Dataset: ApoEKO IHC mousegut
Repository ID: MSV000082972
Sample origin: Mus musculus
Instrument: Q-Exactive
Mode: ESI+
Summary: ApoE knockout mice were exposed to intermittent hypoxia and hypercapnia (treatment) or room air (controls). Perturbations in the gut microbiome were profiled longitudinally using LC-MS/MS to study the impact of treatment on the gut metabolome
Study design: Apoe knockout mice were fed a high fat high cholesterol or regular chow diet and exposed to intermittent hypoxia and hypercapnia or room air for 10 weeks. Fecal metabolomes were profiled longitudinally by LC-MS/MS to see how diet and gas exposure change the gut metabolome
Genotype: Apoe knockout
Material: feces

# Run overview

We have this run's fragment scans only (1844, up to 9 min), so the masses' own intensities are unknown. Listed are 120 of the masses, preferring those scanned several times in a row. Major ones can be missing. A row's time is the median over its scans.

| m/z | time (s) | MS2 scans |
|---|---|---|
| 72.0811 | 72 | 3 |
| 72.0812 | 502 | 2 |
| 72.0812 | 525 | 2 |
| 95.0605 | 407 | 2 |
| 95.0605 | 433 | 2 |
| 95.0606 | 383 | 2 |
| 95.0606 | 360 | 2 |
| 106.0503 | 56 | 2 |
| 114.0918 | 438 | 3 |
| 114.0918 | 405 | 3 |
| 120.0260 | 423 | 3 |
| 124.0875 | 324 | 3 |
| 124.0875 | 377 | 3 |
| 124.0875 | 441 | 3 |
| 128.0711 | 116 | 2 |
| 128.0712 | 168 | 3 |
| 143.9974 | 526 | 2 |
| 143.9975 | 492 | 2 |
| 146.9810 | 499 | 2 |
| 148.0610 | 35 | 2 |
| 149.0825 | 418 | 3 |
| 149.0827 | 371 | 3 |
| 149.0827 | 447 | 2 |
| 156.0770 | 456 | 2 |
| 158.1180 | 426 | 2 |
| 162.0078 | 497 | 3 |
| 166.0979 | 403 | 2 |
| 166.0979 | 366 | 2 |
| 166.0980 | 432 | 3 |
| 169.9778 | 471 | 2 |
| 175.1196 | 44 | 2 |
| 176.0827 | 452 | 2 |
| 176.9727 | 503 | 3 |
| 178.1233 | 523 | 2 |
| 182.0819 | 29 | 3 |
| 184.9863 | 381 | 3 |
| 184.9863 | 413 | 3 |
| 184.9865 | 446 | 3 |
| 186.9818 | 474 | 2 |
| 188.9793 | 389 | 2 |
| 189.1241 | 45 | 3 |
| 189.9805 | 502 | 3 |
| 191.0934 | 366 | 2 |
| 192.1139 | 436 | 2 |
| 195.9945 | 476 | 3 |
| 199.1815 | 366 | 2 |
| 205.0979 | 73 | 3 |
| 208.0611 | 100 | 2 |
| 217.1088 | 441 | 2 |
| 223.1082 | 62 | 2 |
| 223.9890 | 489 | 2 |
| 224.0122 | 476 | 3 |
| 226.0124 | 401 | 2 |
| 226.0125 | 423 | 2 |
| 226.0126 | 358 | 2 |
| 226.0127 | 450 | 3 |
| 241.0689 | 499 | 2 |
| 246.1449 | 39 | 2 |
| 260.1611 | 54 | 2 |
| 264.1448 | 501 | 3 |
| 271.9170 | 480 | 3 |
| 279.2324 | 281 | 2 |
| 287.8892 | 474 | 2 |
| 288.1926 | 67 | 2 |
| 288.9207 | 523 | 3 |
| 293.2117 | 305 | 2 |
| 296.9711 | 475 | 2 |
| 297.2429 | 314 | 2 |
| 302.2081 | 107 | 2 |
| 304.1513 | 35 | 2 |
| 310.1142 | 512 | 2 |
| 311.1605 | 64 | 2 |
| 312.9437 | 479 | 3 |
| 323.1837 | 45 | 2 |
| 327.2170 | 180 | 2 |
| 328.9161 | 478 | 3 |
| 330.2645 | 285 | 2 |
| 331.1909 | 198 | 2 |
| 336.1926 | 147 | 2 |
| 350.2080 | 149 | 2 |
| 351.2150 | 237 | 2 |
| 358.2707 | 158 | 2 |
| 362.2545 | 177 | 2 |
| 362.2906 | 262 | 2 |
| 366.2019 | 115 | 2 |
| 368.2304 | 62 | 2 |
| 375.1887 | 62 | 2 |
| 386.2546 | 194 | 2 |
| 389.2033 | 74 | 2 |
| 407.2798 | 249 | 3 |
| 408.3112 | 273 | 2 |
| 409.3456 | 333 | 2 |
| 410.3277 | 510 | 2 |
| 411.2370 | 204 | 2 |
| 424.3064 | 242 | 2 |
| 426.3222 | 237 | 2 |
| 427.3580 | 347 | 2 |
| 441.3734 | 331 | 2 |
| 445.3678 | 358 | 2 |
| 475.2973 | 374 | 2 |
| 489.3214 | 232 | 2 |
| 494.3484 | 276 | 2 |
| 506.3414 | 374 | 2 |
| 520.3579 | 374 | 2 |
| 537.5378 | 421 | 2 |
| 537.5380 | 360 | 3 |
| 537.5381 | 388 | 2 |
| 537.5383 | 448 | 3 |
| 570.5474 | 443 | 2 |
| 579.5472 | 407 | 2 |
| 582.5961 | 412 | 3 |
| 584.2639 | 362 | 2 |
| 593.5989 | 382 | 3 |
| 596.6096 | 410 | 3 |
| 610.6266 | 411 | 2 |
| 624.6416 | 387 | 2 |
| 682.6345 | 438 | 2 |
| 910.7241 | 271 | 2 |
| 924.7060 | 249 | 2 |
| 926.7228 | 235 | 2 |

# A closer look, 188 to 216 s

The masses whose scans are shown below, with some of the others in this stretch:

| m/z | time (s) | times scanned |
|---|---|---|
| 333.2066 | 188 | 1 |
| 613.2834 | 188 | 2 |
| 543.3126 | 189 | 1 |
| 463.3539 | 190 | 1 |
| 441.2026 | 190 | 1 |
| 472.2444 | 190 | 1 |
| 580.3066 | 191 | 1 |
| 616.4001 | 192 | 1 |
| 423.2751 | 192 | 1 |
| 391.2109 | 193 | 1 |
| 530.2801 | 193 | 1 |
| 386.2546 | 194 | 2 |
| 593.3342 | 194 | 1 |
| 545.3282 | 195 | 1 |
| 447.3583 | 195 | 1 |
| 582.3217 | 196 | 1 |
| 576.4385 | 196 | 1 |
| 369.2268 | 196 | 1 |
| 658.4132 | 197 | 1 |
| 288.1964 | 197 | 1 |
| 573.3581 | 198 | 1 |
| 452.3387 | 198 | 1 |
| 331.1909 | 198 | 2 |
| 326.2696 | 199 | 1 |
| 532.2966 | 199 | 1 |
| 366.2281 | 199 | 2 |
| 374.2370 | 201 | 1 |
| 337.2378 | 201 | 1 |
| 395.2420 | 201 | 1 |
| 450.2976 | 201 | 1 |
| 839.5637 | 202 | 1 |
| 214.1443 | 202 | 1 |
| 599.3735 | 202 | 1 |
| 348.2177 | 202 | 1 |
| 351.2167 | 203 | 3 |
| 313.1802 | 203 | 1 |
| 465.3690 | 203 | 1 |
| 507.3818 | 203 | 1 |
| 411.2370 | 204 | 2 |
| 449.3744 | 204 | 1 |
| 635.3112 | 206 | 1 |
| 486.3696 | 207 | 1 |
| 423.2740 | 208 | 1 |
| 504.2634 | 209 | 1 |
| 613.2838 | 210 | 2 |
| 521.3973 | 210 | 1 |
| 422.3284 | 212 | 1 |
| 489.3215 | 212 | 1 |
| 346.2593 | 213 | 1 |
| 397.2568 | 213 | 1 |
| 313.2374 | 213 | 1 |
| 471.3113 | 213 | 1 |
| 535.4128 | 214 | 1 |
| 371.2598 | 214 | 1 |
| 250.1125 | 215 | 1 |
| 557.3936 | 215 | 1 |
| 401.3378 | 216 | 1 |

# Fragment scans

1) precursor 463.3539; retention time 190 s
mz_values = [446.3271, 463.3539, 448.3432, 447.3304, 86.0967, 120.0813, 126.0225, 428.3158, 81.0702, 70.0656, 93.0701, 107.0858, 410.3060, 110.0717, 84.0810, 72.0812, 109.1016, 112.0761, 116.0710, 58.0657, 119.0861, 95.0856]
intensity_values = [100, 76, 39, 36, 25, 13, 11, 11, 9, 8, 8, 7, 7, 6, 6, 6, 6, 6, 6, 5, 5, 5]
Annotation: Ion C27H47N2O4+, likely [M+NH4]+ of C27H43NO4; structure open. (p = 0.73).
Peak assignments:
- 58.0657 C3H8N+
- 70.0656 C4H8N+
- 72.0812 C4H10N+
- 81.0702 C6H9+
- 84.0810 C5H10N+
- 86.0967 C5H12N+
- 93.0701 C7H9+
- 95.0856 C7H11+
- 107.0858 C8H11+
- 109.1016 C8H13+
- 112.0761 C6H10NO+
- 116.0710 C5H10NO2+
- 119.0861 C9H11+
- 120.0813 C8H10N+
- 410.3060 C27H40NO2+ (2 H2O + NH3 lost)
- 446.3271 C27H44NO4+ (NH3 lost)
- 463.3539 C27H47N2O4+ precursor

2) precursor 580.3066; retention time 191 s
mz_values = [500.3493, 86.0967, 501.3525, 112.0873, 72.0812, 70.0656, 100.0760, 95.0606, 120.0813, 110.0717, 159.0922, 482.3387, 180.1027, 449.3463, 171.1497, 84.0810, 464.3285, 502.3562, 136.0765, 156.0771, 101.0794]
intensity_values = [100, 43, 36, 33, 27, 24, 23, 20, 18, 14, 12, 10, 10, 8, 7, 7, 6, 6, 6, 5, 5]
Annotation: Losses from the precursor: SO3 to 500.3493. By mass alone: 171.1497 C9H19N2O+, 159.0922 C10H11N2+, 156.0771 C6H10N3O2+, 136.0765 C8H10NO+, 120.0813 C8H10N+, 112.0873 C5H10N3+, 110.0717 C5H8N3+, 100.0760 C5H10NO+, 95.0606 C5H7N2+, 86.0967 C5H12N+, 84.0810 C5H10N+, 72.0812 C4H10N+, 70.0656 C4H8N+. No formula scored well. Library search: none.

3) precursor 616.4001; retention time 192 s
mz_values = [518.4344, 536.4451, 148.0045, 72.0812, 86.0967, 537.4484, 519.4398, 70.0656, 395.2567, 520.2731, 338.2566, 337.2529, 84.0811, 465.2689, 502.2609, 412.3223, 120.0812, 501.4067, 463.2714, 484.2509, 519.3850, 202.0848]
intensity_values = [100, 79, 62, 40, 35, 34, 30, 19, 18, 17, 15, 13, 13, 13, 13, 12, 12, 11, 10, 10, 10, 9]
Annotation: Ion C31H58N3O7S+, likely [M+H]+ of C31H57N3O7S; structure open. This scan alone may not settle the call. (p = 0.79).
Ranked candidates for C31H57N3O7S [M+H]+:
- CC(CCC(=O)NCCCCNCCCN)C1CCC2C3C(O)CC4CC(OS(=O)(=O)O)CCC4(C)C3CC(O)C12C (in silico), p=5%
- CC(CCC(=O)NCCCNCCCCN)C1CCC2C3C(O)CC4CC(OS(=O)(=O)O)CCC4(C)C3CC(O)C12C (in silico), p=5%
- other, p=90%
Peak assignments:
- 70.0656 C4H8N+
- 72.0812 C4H10N+
- 84.0811 C5H10N+
- 86.0967 C5H12N+
- 120.0812 C8H10N+
- 338.2566 C19H34N2O3+•
- 395.2567 C21H35N2O5+
- 484.2509 C25H40O7S+•
- 502.2609 C23H40N3O7S+
- 518.4344 C31H56N3O3+ (H2O4S lost)
- 519.3850 C27H55N2O5S+ (C4H3NO2 lost)
- 536.4451 C31H58N3O4+ (SO3 lost)

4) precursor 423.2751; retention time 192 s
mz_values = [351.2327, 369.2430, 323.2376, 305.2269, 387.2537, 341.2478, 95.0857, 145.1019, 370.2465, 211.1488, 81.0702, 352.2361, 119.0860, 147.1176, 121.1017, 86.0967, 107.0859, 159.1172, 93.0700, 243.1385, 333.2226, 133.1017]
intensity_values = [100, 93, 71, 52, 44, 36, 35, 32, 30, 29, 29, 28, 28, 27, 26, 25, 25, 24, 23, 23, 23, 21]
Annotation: Level 4: C24H39O6+.
Peak assignments:
- 81.0702 C6H9+
- 93.0700 C7H9+
- 95.0857 C7H11+
- 107.0859 C8H11+
- 119.0860 C9H11+
- 121.1017 C9H13+
- 133.1017 C10H13+
- 145.1019 C11H13+
- 147.1176 C11H15+
- 159.1172 C12H15+
- 211.1488 C16H19+
- 305.2269 C23H29+
- 323.2376 C23H31O+
- 333.2226 C24H29O+
- 341.2478 C23H33O2+
- 351.2327 C24H31O2+
- 369.2430 C24H33O3+ (3 H2O lost)
- 387.2537 C24H35O4+ (2 H2O lost)

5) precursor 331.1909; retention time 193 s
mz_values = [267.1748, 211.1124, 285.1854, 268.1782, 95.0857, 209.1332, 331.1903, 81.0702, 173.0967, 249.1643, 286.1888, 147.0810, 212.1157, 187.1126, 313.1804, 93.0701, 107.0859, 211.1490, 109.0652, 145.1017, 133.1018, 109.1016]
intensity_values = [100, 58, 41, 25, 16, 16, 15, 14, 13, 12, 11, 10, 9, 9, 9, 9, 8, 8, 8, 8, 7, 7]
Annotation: Ion formula C20H27O4+; adduct and structure open. (p = 1.00). Class: Prenol lipids.
Peak assignments:
- 81.0702 C6H9+
- 93.0701 C7H9+
- 95.0857 C7H11+
- 107.0859 C8H11+
- 109.0652 C7H9O+
- 109.1016 C8H13+
- 133.1018 C10H13+
- 145.1017 C11H13+
- 147.0810 C10H11O+
- 173.0967 C12H13O+
- 187.1126 C13H15O+
- 209.1332 C16H17+
- 211.1124 C15H15O+
- 211.1490 C16H19+
- 249.1643 C19H21+
- 267.1748 C19H23O+ (CH2O2 + H2O lost)
- 285.1854 C19H25O2+ (CH2O2 lost)
- 313.1804 C20H25O3+ (H2O lost)
- 331.1903 C20H27O4+ precursor

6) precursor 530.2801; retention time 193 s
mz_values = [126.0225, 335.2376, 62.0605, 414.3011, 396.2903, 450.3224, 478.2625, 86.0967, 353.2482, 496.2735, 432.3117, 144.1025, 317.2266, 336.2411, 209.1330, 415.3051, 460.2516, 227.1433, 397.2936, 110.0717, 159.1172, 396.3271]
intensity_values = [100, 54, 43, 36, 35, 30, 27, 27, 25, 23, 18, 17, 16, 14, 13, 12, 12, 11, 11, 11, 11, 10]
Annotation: Ion formula probably C26H44NO8S+. (p = 0.70). Class: Steroids and steroid derivatives.
Peak assignments:
- 62.0605 C2H8NO+
- 86.0967 C5H12N+
- 126.0225 C2H8NO3S+
- 144.1025 C7H14NO2+
- 159.1172 C12H15+
- 209.1330 C16H17+
- 227.1433 C16H19O+
- 317.2266 C24H29+
- 335.2376 C24H31O+
- 353.2482 C24H33O2+
- 432.3117 C26H42NO4+ (H2O4S lost)
- 450.3224 C26H44NO5+ (SO3 lost)

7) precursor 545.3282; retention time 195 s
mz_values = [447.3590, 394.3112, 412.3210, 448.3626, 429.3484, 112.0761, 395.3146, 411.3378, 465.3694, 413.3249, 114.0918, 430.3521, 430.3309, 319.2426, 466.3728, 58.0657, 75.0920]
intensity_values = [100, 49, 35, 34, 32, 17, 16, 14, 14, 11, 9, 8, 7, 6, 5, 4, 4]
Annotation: Ion C27H49N2O7S+, likely [M+H]+ of C27H48N2O7S; structure open. (p = 0.89). Class: Steroids and steroid derivatives.
Ranked candidates for C27H48N2O7S [M+H]+:
- CC(CCC(=O)NCCCN)C1CCC2C3C(O)CC4CC(OS(=O)(=O)O)CCC4(C)C3CC(O)C12C (in silico), p=17%
- CC(CCC(=O)NCCCN)C1CCC2C3C(OS(=O)(=O)O)CC4CC(O)CCC4(C)C3CC(O)C12C (in silico), p=4%
- other, p=79%
Peak assignments:
- 58.0657 C3H8N+
- 75.0920 C3H11N2+
- 112.0761 C6H10NO+
- 114.0918 C6H12NO+
- 447.3590 C27H47N2O3+ (H2O4S lost)
- 465.3694 C27H49N2O4+ (SO3 lost)

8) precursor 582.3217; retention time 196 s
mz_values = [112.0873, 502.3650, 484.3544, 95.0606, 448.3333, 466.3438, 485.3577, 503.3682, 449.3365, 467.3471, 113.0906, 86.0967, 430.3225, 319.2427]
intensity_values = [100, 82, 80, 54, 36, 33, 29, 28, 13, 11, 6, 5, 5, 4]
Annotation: Losses from the precursor: SO3 to 502.3650. By mass alone: 112.0873 C5H10N3+, 95.0606 C5H7N2+, 86.0967 C5H12N+. No formula scored well. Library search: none.

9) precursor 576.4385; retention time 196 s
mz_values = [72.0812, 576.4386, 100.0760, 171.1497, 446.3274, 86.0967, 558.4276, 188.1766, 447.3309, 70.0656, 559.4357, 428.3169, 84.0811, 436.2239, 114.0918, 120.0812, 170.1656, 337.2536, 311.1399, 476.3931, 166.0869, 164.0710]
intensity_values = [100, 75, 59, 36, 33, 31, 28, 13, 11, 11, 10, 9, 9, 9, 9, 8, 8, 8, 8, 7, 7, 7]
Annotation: Ion C33H58N3O5+, likely [M+H]+ of C33H57N3O5; structure open. (p = 0.73).
Ranked candidates for C33H57N3O5 [M+H]+:
- CC(=O)NCCCCNCCCNC(=O)CCC(C)C1CCC2C3C(O)CC4CC(O)CCC4(C)C3CC(=O)C12C (in silico), p=12%
- CC(=O)NCCCNCCCCNC(=O)CCC(C)C1CCC2C3C(O)CC4CC(O)CCC4(C)C3CC(=O)C12C (in silico), p=3%
- other, p=85%
Peak assignments:
- 70.0656 C4H8N+
- 72.0812 C4H10N+
- 84.0811 C5H10N+
- 86.0967 C5H12N+
- 100.0760 C5H10NO+
- 114.0918 C6H12NO+
- 120.0812 C8H10N+
- 164.0710 C9H10NO2+
- 166.0869 C9H12NO2+
- 170.1656 C9H20N3+
- 171.1497 C9H19N2O+
- 188.1766 C9H22N3O+
- 311.1399 C18H19N2O3+
- 428.3169 C27H42NO3+
- 446.3274 C27H44NO4+
- 558.4276 C33H56N3O4+ (H2O lost)
- 559.4357 C33H57N3O4+•
- 576.4386 C33H58N3O5+ precursor

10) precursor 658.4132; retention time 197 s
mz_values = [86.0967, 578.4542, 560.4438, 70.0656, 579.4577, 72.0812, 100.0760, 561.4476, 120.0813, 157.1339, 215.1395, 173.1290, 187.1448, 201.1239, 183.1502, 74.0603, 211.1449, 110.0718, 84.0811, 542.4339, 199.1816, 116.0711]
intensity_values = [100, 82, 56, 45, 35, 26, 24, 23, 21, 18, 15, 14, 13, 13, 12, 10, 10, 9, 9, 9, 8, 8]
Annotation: By mass alone: 173.1290 C8H17N2O2+, 157.1339 C8H17N2O+, 120.0813 C8H10N+, 116.0711 C5H10NO2+, 110.0718 C5H8N3+, 100.0760 C5H10NO+, 86.0967 C5H12N+, 84.0811 C5H10N+, 74.0603 C3H8NO+, 72.0812 C4H10N+, 70.0656 C4H8N+. No formula scored well. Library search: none.

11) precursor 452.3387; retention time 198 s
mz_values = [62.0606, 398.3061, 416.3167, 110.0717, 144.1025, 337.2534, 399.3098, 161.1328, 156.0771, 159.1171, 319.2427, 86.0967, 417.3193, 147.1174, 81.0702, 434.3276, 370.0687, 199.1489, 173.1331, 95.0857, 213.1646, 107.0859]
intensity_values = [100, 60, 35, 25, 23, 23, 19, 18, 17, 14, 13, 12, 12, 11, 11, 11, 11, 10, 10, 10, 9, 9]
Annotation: Ion C26H46NO5+, likely [M+H]+ of C26H45NO5; structure open. (p = 0.95). Class: Steroids and steroid derivatives.
Ranked candidates for C26H45NO5 [M+H]+:
- CC(CCC(=O)OCCN)C1CCC2C3C(O)C(O)C4CC(O)CCC4(C)C3CCC12C (in silico), p=15%
- CC(CCC(=O)NCCO)C1CCC2C3C(O)C(O)C4CC(O)CCC4(C)C3CCC12C (in silico), p=6%
- other, p=79%
Peak assignments:
- 62.0606 C2H8NO+
- 81.0702 C6H9+
- 86.0967 C5H12N+
- 95.0857 C7H11+
- 107.0859 C8H11+
- 144.1025 C7H14NO2+
- 147.1174 C11H15+
- 159.1171 C12H15+
- 161.1328 C12H17+
- 173.1331 C13H17+
- 199.1489 C15H19+
- 213.1646 C16H21+
- 319.2427 C24H31+
- 337.2534 C24H33O+
- 398.3061 C26H40NO2+ (3 H2O lost)
- 416.3167 C26H42NO3+ (2 H2O lost)
- 434.3276 C26H44NO4+ (H2O lost)

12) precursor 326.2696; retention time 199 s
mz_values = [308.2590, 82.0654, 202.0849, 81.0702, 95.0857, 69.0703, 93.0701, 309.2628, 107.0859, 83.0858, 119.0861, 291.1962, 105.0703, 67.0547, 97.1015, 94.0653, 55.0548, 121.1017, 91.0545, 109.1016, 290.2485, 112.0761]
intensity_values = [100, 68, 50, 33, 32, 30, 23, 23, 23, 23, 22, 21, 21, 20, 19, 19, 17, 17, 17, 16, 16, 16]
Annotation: Ion formula C19H36NO3+; adduct and structure open. (p = 1.00).
Peak assignments:
- 55.0548 C4H7+
- 67.0547 C5H7+
- 69.0703 C5H9+
- 81.0702 C6H9+
- 82.0654 C5H8N+
- 83.0858 C6H11+
- 91.0545 C7H7+
- 93.0701 C7H9+
- 94.0653 C6H8N+
- 95.0857 C7H11+
- 97.1015 C7H13+
- 105.0703 C8H9+
- 107.0859 C8H11+
- 109.1016 C8H13+
- 112.0761 C6H10NO+
- 119.0861 C9H11+
- 121.1017 C9H13+
- 290.2485 C19H32NO+ (2 H2O lost)
- 308.2590 C19H34NO2+ (H2O lost)

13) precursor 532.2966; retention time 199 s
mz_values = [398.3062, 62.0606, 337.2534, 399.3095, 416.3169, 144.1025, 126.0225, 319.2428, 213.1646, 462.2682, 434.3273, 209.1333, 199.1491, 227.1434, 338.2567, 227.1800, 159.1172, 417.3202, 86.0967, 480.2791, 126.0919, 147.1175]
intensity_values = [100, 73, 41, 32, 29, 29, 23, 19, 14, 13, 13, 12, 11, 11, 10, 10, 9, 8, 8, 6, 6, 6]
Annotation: Ion formula C26H46NO8S+; adduct and structure open. (p = 1.00). Class: Steroids and steroid derivatives.
Peak assignments:
- 62.0606 C2H8NO+
- 86.0967 C5H12N+
- 126.0225 C2H8NO3S+
- 126.0919 C7H12NO+
- 144.1025 C7H14NO2+
- 147.1175 C11H15+
- 159.1172 C12H15+
- 199.1491 C15H19+
- 209.1333 C16H17+
- 213.1646 C16H21+
- 227.1434 C16H19O+
- 227.1800 C17H23+
- 319.2428 C24H31+
- 337.2534 C24H33O+
- 434.3273 C26H44NO4+ (H2O4S lost)

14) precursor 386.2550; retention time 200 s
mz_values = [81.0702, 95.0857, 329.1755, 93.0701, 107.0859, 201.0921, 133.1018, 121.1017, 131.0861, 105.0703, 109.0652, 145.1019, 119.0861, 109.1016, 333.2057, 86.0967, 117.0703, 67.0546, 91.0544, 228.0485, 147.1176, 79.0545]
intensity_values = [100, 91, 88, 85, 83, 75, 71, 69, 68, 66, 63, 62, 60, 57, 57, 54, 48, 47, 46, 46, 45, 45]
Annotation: Ion formula C20H36NO6+; adduct and structure open. (p = 1.00).
Peak assignments:
- 67.0546 C5H7+
- 79.0545 C6H7+
- 81.0702 C6H9+
- 91.0544 C7H7+
- 93.0701 C7H9+
- 95.0857 C7H11+
- 105.0703 C8H9+
- 107.0859 C8H11+
- 109.0652 C7H9O+
- 109.1016 C8H13+
- 117.0703 C9H9+
- 119.0861 C9H11+
- 121.1017 C9H13+
- 131.0861 C10H11+
- 133.1018 C10H13+
- 145.1019 C11H13+
- 147.1176 C11H15+
- 201.0921 C13H13O2+

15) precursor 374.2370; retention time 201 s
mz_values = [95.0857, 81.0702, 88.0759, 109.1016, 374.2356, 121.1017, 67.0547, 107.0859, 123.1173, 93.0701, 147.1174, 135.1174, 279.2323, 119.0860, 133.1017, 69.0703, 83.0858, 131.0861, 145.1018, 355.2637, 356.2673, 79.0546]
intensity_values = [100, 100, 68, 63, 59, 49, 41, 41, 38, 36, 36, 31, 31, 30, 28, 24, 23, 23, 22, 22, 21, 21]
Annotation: Ranked ion formulas (unconfirmed): C19H36NO4S+ 0.84. Top candidate: [M+H]+ of C19H35NO4S. Assuming C19H36NO4S+: fragments: 279.2323 C18H31O2+, 147.1174 C11H15+, 145.1018 C11H13+, 135.1174 C10H15+, 133.1017 C10H13+, 131.0861 C10H11+, 123.1173 C9H15+, 121.1017 C9H13+, 119.0860 C9H11+, 109.1016 C8H13+, 107.0859 C8H11+, 95.0857 C7H11+, 93.0701 C7H9+, 88.0759 C4H10NO+, 83.0858 C6H11+, 81.0702 C6H9+, 79.0546 C6H7+, 69.0703 C5H9+, 67.0547 C5H7+. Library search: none.

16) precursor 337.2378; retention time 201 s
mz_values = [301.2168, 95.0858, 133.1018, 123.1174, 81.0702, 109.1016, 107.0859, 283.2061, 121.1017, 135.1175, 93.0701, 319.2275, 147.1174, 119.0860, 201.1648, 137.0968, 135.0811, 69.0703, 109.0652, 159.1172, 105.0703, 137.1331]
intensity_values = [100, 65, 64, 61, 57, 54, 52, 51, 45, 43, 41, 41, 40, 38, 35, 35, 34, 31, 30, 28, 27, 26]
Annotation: Ion formula C20H33O4+; adduct and structure open. (p = 1.00).
Peak assignments:
- 69.0703 C5H9+
- 81.0702 C6H9+
- 93.0701 C7H9+
- 95.0858 C7H11+
- 105.0703 C8H9+
- 107.0859 C8H11+
- 109.0652 C7H9O+
- 109.1016 C8H13+
- 119.0860 C9H11+
- 121.1017 C9H13+
- 123.1174 C9H15+
- 133.1018 C10H13+
- 135.0811 C9H11O+
- 135.1175 C10H15+
- 137.0968 C9H13O+
- 137.1331 C10H17+
- 147.1174 C11H15+
- 159.1172 C12H15+
- 201.1648 C15H21+
- 283.2061 C20H27O+ (3 H2O lost)
- 301.2168 C20H29O2+ (2 H2O lost)
- 319.2275 C20H31O3+ (H2O lost)

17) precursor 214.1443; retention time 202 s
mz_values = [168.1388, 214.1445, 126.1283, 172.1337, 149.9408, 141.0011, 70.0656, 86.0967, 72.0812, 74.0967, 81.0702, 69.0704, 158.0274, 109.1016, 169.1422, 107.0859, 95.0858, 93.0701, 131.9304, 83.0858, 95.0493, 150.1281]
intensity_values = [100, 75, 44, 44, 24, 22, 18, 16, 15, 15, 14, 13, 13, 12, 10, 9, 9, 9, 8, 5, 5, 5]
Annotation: Ion C11H20NO3+, likely [M+H]+ of C11H19NO3; structure open. (p = 0.95). Class: Carboxylic acids and derivatives.
Ranked candidates for C11H19NO3 [M+H]+:
- 4-methyl-2-[[(Z)-4-oxopent-2-en-2-yl]amino]pentanoic acid, CC(=O)C=C(C)NC(CC(C)C)C(=O)O, p=15%
- CCC(C)C(NC(C)=CC(C)=O)C(=O)O (in silico), p=11%
- 3-acetamido-5-methyloct-2-enoic acid, CCCC(C)CC(=CC(=O)O)NC(C)=O, p=5%
- other, p=69%
Peak assignments:
- 69.0704 C5H9+
- 70.0656 C4H8N+
- 72.0812 C4H10N+
- 74.0967 C4H12N+
- 81.0702 C6H9+
- 83.0858 C6H11+
- 86.0967 C5H12N+
- 93.0701 C7H9+
- 95.0493 C6H7O+
- 95.0858 C7H11+
- 107.0859 C8H11+
- 109.1016 C8H13+
- 126.1283 C8H16N+ (C3H4O3 lost)
- 150.1281 C10H16N+ (CH2O2 + H2O lost)
- 168.1388 C10H18NO+ (CH2O2 lost)
- 172.1337 C9H18NO2+ (C2H2O lost)
- 214.1445 C11H20NO3+ precursor

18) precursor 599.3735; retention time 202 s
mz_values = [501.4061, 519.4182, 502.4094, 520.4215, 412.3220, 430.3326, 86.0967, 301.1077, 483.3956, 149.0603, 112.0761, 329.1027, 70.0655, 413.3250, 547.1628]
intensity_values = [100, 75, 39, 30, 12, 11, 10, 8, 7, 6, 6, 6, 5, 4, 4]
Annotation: Ion C31H55N2O7S+, likely [M+H]+ of C31H54N2O7S; structure open. (p = 0.72).
Peak assignments:
- 70.0655 C4H8N+
- 86.0967 C5H12N+
- 112.0761 C6H10NO+
- 149.0603 C9H9O2+
- 329.1027 C18H17O6+
- 412.3220 C27H42NO2+
- 430.3326 C27H44NO3+
- 501.4061 C31H53N2O3+ (H2O4S lost)
- 519.4182 C31H55N2O4+ (SO3 lost)

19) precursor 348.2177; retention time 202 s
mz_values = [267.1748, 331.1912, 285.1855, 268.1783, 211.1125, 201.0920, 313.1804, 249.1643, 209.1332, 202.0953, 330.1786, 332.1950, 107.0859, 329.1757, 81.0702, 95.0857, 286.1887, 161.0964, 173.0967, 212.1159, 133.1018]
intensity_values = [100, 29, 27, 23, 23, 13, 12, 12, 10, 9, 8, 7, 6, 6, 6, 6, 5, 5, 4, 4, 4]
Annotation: Ion C20H30NO4+, likely [M+NH4]+ of C20H26O4; structure open. (p = 0.97).
Ranked candidates for C20H26O4 [M+NH4]+:
- 15-Hydroxy-7-oxodehydroabietic acid, CC(C)(O)c1ccc2c(c1)C(=O)CC1C(C)(C(=O)O)CCCC21C, p=12%
- C=C1C(=O)C23CCC4C(C)(C(=O)O)CCCC4(C)C2=CCC1(O)C3, p=5%
- C=C1C(=O)C23CCC4C5(C)CCCC4(OC5=O)C2(C)CCC1(O)C3, p=4%
- other, p=79%
Peak assignments:
- 81.0702 C6H9+
- 95.0857 C7H11+
- 107.0859 C8H11+
- 133.1018 C10H13+
- 161.0964 C11H13O+
- 173.0967 C12H13O+
- 201.0920 C13H13O2+
- 249.1643 C19H21+
- 267.1748 C19H23O+
- 285.1855 C19H25O2+ (CH5NO2 lost)
- 313.1804 C20H25O3+ (H2O + NH3 lost)
- 331.1912 C20H27O4+ (NH3 lost)

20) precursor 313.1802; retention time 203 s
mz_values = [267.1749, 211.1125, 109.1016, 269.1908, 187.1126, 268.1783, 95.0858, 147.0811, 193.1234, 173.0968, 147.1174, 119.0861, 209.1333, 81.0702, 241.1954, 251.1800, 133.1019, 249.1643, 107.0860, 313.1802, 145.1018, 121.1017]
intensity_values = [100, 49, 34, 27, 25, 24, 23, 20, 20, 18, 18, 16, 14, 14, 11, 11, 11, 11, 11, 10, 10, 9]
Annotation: Appears at about the same time as scan 19, and together they fit one molecule, C20H26O4, as [M+NH4]+ there and [M+H-H2O]+ here. That would make the ion C20H25O3+.
Peak assignments:
- 81.0702 C6H9+
- 95.0858 C7H11+
- 107.0860 C8H11+
- 109.1016 C8H13+
- 119.0861 C9H11+
- 121.1017 C9H13+
- 133.1019 C10H13+
- 145.1018 C11H13+
- 147.0811 C10H11O+
- 147.1174 C11H15+
- 173.0968 C12H13O+
- 187.1126 C13H15O+
- 193.1234 C12H17O2+
- 209.1333 C16H17+
- 211.1125 C15H15O+
- 241.1954 C18H25+ (C2O3 lost)
- 249.1643 C19H21+ (CH2O2 + H2O lost)
- 251.1800 C19H23+ (CH2O3 lost)
- 267.1749 C19H23O+ (CH2O2 lost)
- 269.1908 C19H25O+ (CO2 lost)
- 313.1802 C20H25O3+ precursor

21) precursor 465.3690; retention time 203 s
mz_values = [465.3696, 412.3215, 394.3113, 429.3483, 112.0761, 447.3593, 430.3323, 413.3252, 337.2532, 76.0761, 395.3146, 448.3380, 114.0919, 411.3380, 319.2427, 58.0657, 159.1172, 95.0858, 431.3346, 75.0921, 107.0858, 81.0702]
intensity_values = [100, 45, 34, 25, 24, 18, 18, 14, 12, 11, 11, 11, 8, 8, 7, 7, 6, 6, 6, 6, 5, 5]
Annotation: C27H48N2O4, [M+H]+: 1,3-diaminopropane-CA or an isomer (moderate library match). CC(CCC(=O)NCCCN)C1CCC2C3C(O)CC4CC(O)CCC4(C)C3CC(O)C12C.
Peak assignments:
- 58.0657 C3H8N+
- 75.0921 C3H11N2+
- 81.0702 C6H9+
- 95.0858 C7H11+
- 107.0858 C8H11+
- 112.0761 C6H10NO+
- 114.0919 C6H12NO+
- 159.1172 C12H15+
- 319.2427 C24H31+
- 337.2532 C24H33O+
- 394.3113 C27H40NO+
- 411.3380 C27H43N2O+ (3 H2O lost)
- 412.3215 C27H42NO2+ (2 H2O + NH3 lost)
- 430.3323 C27H44NO3+ (H2O + NH3 lost)
- 465.3696 C27H49N2O4+ precursor

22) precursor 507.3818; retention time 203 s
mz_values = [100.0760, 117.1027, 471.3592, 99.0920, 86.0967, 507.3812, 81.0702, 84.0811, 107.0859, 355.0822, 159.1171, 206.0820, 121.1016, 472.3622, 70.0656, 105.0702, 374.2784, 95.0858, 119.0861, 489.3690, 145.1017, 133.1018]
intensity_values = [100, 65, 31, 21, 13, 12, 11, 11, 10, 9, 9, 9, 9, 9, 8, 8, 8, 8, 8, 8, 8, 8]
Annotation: Ion C29H51N2O5+, likely [M+H]+ of C29H50N2O5; structure open. (p = 0.76). Class: Steroids and steroid derivatives.
Ranked candidates for C29H50N2O5 [M+H]+:
- CC(=O)NCCCNC(=O)CCC(C)C1CCC2C3C(O)C(O)C4CC(O)CCC4(C)C3CCC12C (in silico), p=14%
- other, p=86%
Peak assignments:
- 70.0656 C4H8N+
- 81.0702 C6H9+
- 84.0811 C5H10N+
- 86.0967 C5H12N+
- 95.0858 C7H11+
- 99.0920 C5H11N2+
- 100.0760 C5H10NO+
- 105.0702 C8H9+
- 107.0859 C8H11+
- 117.1027 C5H13N2O+
- 119.0861 C9H11+
- 121.1016 C9H13+
- 133.1018 C10H13+
- 145.1017 C11H13+
- 159.1171 C12H15+
- 206.0820 C11H12NO3+
- 471.3592 C29H47N2O3+ (2 H2O lost)
- 489.3690 C29H49N2O4+ (H2O lost)
- 507.3812 C29H51N2O5+ precursor

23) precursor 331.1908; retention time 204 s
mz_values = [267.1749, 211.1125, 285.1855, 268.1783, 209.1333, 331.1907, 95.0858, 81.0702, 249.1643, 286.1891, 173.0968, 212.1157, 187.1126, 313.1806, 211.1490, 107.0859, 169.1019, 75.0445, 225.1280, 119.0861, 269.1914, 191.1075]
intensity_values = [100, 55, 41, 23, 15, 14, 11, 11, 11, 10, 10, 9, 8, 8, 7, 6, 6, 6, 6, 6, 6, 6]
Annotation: Appears at about the same time as scan 19, and together they fit one molecule, C20H26O4, as [M+NH4]+ there and [M+H]+ here. So this ion is probably C20H27O4+.
Peak assignments:
- 75.0445 C3H7O2+
- 81.0702 C6H9+
- 95.0858 C7H11+
- 107.0859 C8H11+
- 119.0861 C9H11+
- 169.1019 C13H13+
- 173.0968 C12H13O+
- 187.1126 C13H15O+
- 191.1075 C12H15O2+
- 209.1333 C16H17+
- 211.1125 C15H15O+
- 211.1490 C16H19+
- 225.1280 C16H17O+
- 249.1643 C19H21+
- 267.1749 C19H23O+ (CH2O2 + H2O lost)
- 269.1914 C19H25O+ (CH2O3 lost)
- 285.1855 C19H25O2+ (CH2O2 lost)
- 313.1806 C20H25O3+ (H2O lost)
- 331.1907 C20H27O4+ precursor

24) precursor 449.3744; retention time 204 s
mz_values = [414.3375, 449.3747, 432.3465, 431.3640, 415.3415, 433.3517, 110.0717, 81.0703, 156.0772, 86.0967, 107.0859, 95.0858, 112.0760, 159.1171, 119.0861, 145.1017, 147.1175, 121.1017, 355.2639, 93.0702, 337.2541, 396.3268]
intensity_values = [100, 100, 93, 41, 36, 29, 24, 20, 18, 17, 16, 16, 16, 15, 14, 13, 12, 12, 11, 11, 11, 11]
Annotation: Ion C27H49N2O3+, likely [M+NH4]+ of C27H45NO3; structure open. (p = 0.82). Class: Steroids and steroid derivatives.
Ranked candidates for C27H45NO3 [M+NH4]+:
- CC(CCC(=O)NC1CC1)C1CCC2C3CC(O)C4CC(O)CCC4(C)C3CCC12C (in silico), p=6%
- CC(CCC(=O)NC1CC1)C1CCC2C3C(O)CC4CC(O)CCC4(C)C3CCC12C, p=4%
- CC(C)NC(=O)CCC(C)C1CCC2C3CCC4CC(=O)CCC4(C)C3CC(O)C12C, p=3%
- other, p=87%
Peak assignments:
- 81.0703 C6H9+
- 86.0967 C5H12N+
- 93.0702 C7H9+
- 95.0858 C7H11+
- 107.0859 C8H11+
- 112.0760 C6H10NO+
- 119.0861 C9H11+
- 121.1017 C9H13+
- 145.1017 C11H13+
- 147.1175 C11H15+
- 159.1171 C12H15+
- 396.3268 C27H42NO+ (2 H2O + NH3 lost)
- 414.3375 C27H44NO2+ (H2O + NH3 lost)
- 431.3640 C27H47N2O2+ (H2O lost)
- 449.3747 C27H49N2O3+ precursor

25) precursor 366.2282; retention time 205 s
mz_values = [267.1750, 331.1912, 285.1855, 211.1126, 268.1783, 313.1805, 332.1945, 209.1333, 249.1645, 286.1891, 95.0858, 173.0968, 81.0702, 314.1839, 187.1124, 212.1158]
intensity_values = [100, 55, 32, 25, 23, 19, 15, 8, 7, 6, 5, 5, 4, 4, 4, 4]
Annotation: Ion C20H32NO5+, likely [M+NH4]+ of C20H28O5; structure open. (p = 0.94). Class: Prenol lipids.
Peak assignments:
- 81.0702 C6H9+
- 95.0858 C7H11+
- 173.0968 C12H13O+
- 187.1124 C13H15O+
- 249.1645 C19H21+
- 267.1750 C19H23O+
- 285.1855 C19H25O2+
- 313.1805 C20H25O3+ (2 H2O + NH3 lost)
- 331.1912 C20H27O4+ (H2O + NH3 lost)

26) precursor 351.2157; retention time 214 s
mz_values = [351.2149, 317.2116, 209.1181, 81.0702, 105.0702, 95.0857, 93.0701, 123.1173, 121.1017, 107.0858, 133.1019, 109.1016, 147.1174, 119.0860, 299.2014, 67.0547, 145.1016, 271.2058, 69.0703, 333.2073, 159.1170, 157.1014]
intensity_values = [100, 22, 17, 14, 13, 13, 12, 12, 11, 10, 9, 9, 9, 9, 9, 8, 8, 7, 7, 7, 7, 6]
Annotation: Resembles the [M+H-2H2O]+ spectrum of FA 18:2;O3 (m/z 293.2111); the precursor differs by +C2H2O2. Ion formula C20H31O5+. The scaffold is a hypothesis.
Peak assignments:
- 67.0547 C5H7+
- 69.0703 C5H9+
- 81.0702 C6H9+
- 93.0701 C7H9+
- 95.0857 C7H11+
- 105.0702 C8H9+
- 107.0858 C8H11+
- 109.1016 C8H13+
- 119.0860 C9H11+
- 121.1017 C9H13+
- 123.1173 C9H15+
- 133.1019 C10H13+
- 145.1016 C11H13+
- 147.1174 C11H15+
- 159.1170 C12H15+
- 209.1181 C12H17O3+
- 333.2073 C20H29O4+ (H2O lost)
- 351.2149 C20H31O5+ precursor

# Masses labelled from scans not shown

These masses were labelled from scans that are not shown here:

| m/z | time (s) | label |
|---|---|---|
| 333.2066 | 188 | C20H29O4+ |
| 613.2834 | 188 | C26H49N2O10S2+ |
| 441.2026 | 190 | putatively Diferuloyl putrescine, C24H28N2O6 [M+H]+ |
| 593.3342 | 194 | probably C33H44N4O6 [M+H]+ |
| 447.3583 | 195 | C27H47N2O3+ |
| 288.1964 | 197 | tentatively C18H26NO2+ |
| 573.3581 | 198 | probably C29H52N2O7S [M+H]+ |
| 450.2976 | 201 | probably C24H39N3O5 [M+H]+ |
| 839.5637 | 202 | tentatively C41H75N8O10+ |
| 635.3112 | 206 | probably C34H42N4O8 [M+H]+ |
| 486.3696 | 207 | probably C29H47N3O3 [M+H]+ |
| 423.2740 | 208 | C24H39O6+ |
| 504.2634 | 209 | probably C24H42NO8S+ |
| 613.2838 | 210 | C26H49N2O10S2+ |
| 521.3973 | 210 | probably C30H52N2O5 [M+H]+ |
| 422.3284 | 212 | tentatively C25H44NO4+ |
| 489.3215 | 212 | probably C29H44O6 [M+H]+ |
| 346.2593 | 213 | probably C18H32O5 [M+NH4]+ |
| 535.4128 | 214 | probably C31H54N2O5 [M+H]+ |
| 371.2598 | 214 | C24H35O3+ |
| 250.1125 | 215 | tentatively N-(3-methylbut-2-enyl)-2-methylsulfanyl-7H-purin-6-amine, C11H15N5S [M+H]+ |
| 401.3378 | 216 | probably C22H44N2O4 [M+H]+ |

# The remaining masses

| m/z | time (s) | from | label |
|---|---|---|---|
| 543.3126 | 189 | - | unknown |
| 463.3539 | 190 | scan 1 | probably C27H43NO4 [M+NH4]+ |
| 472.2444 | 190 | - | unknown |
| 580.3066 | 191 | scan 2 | unknown |
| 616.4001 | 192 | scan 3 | probably C31H57N3O7S [M+H]+ |
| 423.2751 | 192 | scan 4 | C24H39O6+ |
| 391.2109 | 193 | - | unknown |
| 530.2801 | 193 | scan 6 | tentatively C26H44NO8S+ |
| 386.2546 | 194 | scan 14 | C20H36NO6+ |
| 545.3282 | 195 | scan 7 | probably C27H48N2O7S [M+H]+ |
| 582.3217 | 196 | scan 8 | unknown |
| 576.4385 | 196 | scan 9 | probably C33H57N3O5 [M+H]+ |
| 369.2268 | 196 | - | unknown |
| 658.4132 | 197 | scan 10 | unknown |
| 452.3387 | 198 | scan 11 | probably C26H45NO5 [M+H]+ |
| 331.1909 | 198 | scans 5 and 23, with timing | probably [M+H-H2O]+ of the molecule that gives 366.2281 (C20H28O5) |
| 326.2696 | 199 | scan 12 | C19H36NO3+ |
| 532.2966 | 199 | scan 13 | C26H46NO8S+ |
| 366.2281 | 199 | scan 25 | probably C20H28O5 [M+NH4]+ |
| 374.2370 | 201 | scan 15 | unknown |
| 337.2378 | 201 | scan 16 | C20H33O4+ |
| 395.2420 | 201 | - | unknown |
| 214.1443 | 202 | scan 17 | probably C11H19NO3 [M+H]+ |
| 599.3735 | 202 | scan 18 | probably C31H54N2O7S [M+H]+ |
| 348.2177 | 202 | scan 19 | probably C20H26O4 [M+NH4]+ |
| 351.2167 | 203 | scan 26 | C20H31O5+ |
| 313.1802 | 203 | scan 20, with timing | probably [M+H-2H2O]+ of the molecule that gives 366.2281 (C20H28O5) |
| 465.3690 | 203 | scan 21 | tentatively 1,3-diaminopropane-CA or an isomer, C27H48N2O4 [M+H]+ |
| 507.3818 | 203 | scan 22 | probably C29H50N2O5 [M+H]+ |
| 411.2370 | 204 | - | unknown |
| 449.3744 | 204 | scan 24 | probably C27H45NO3 [M+NH4]+ |
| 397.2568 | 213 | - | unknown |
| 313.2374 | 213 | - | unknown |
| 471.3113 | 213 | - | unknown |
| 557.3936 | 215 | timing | probably [M+Na]+ of the molecule that gives 535.4128 (C31H54N2O5) |

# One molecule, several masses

- At 199 s, 3 masses probably come from one molecule, C20H28O5: 366.2281 [M+NH4]+, 331.1909 [M+H-H2O]+ and 313.1802 [M+H-2H2O]+.
- At 214 s, 2 masses probably come from one molecule, C31H54N2O5: 535.4128 [M+H]+ and 557.3936 [M+Na]+.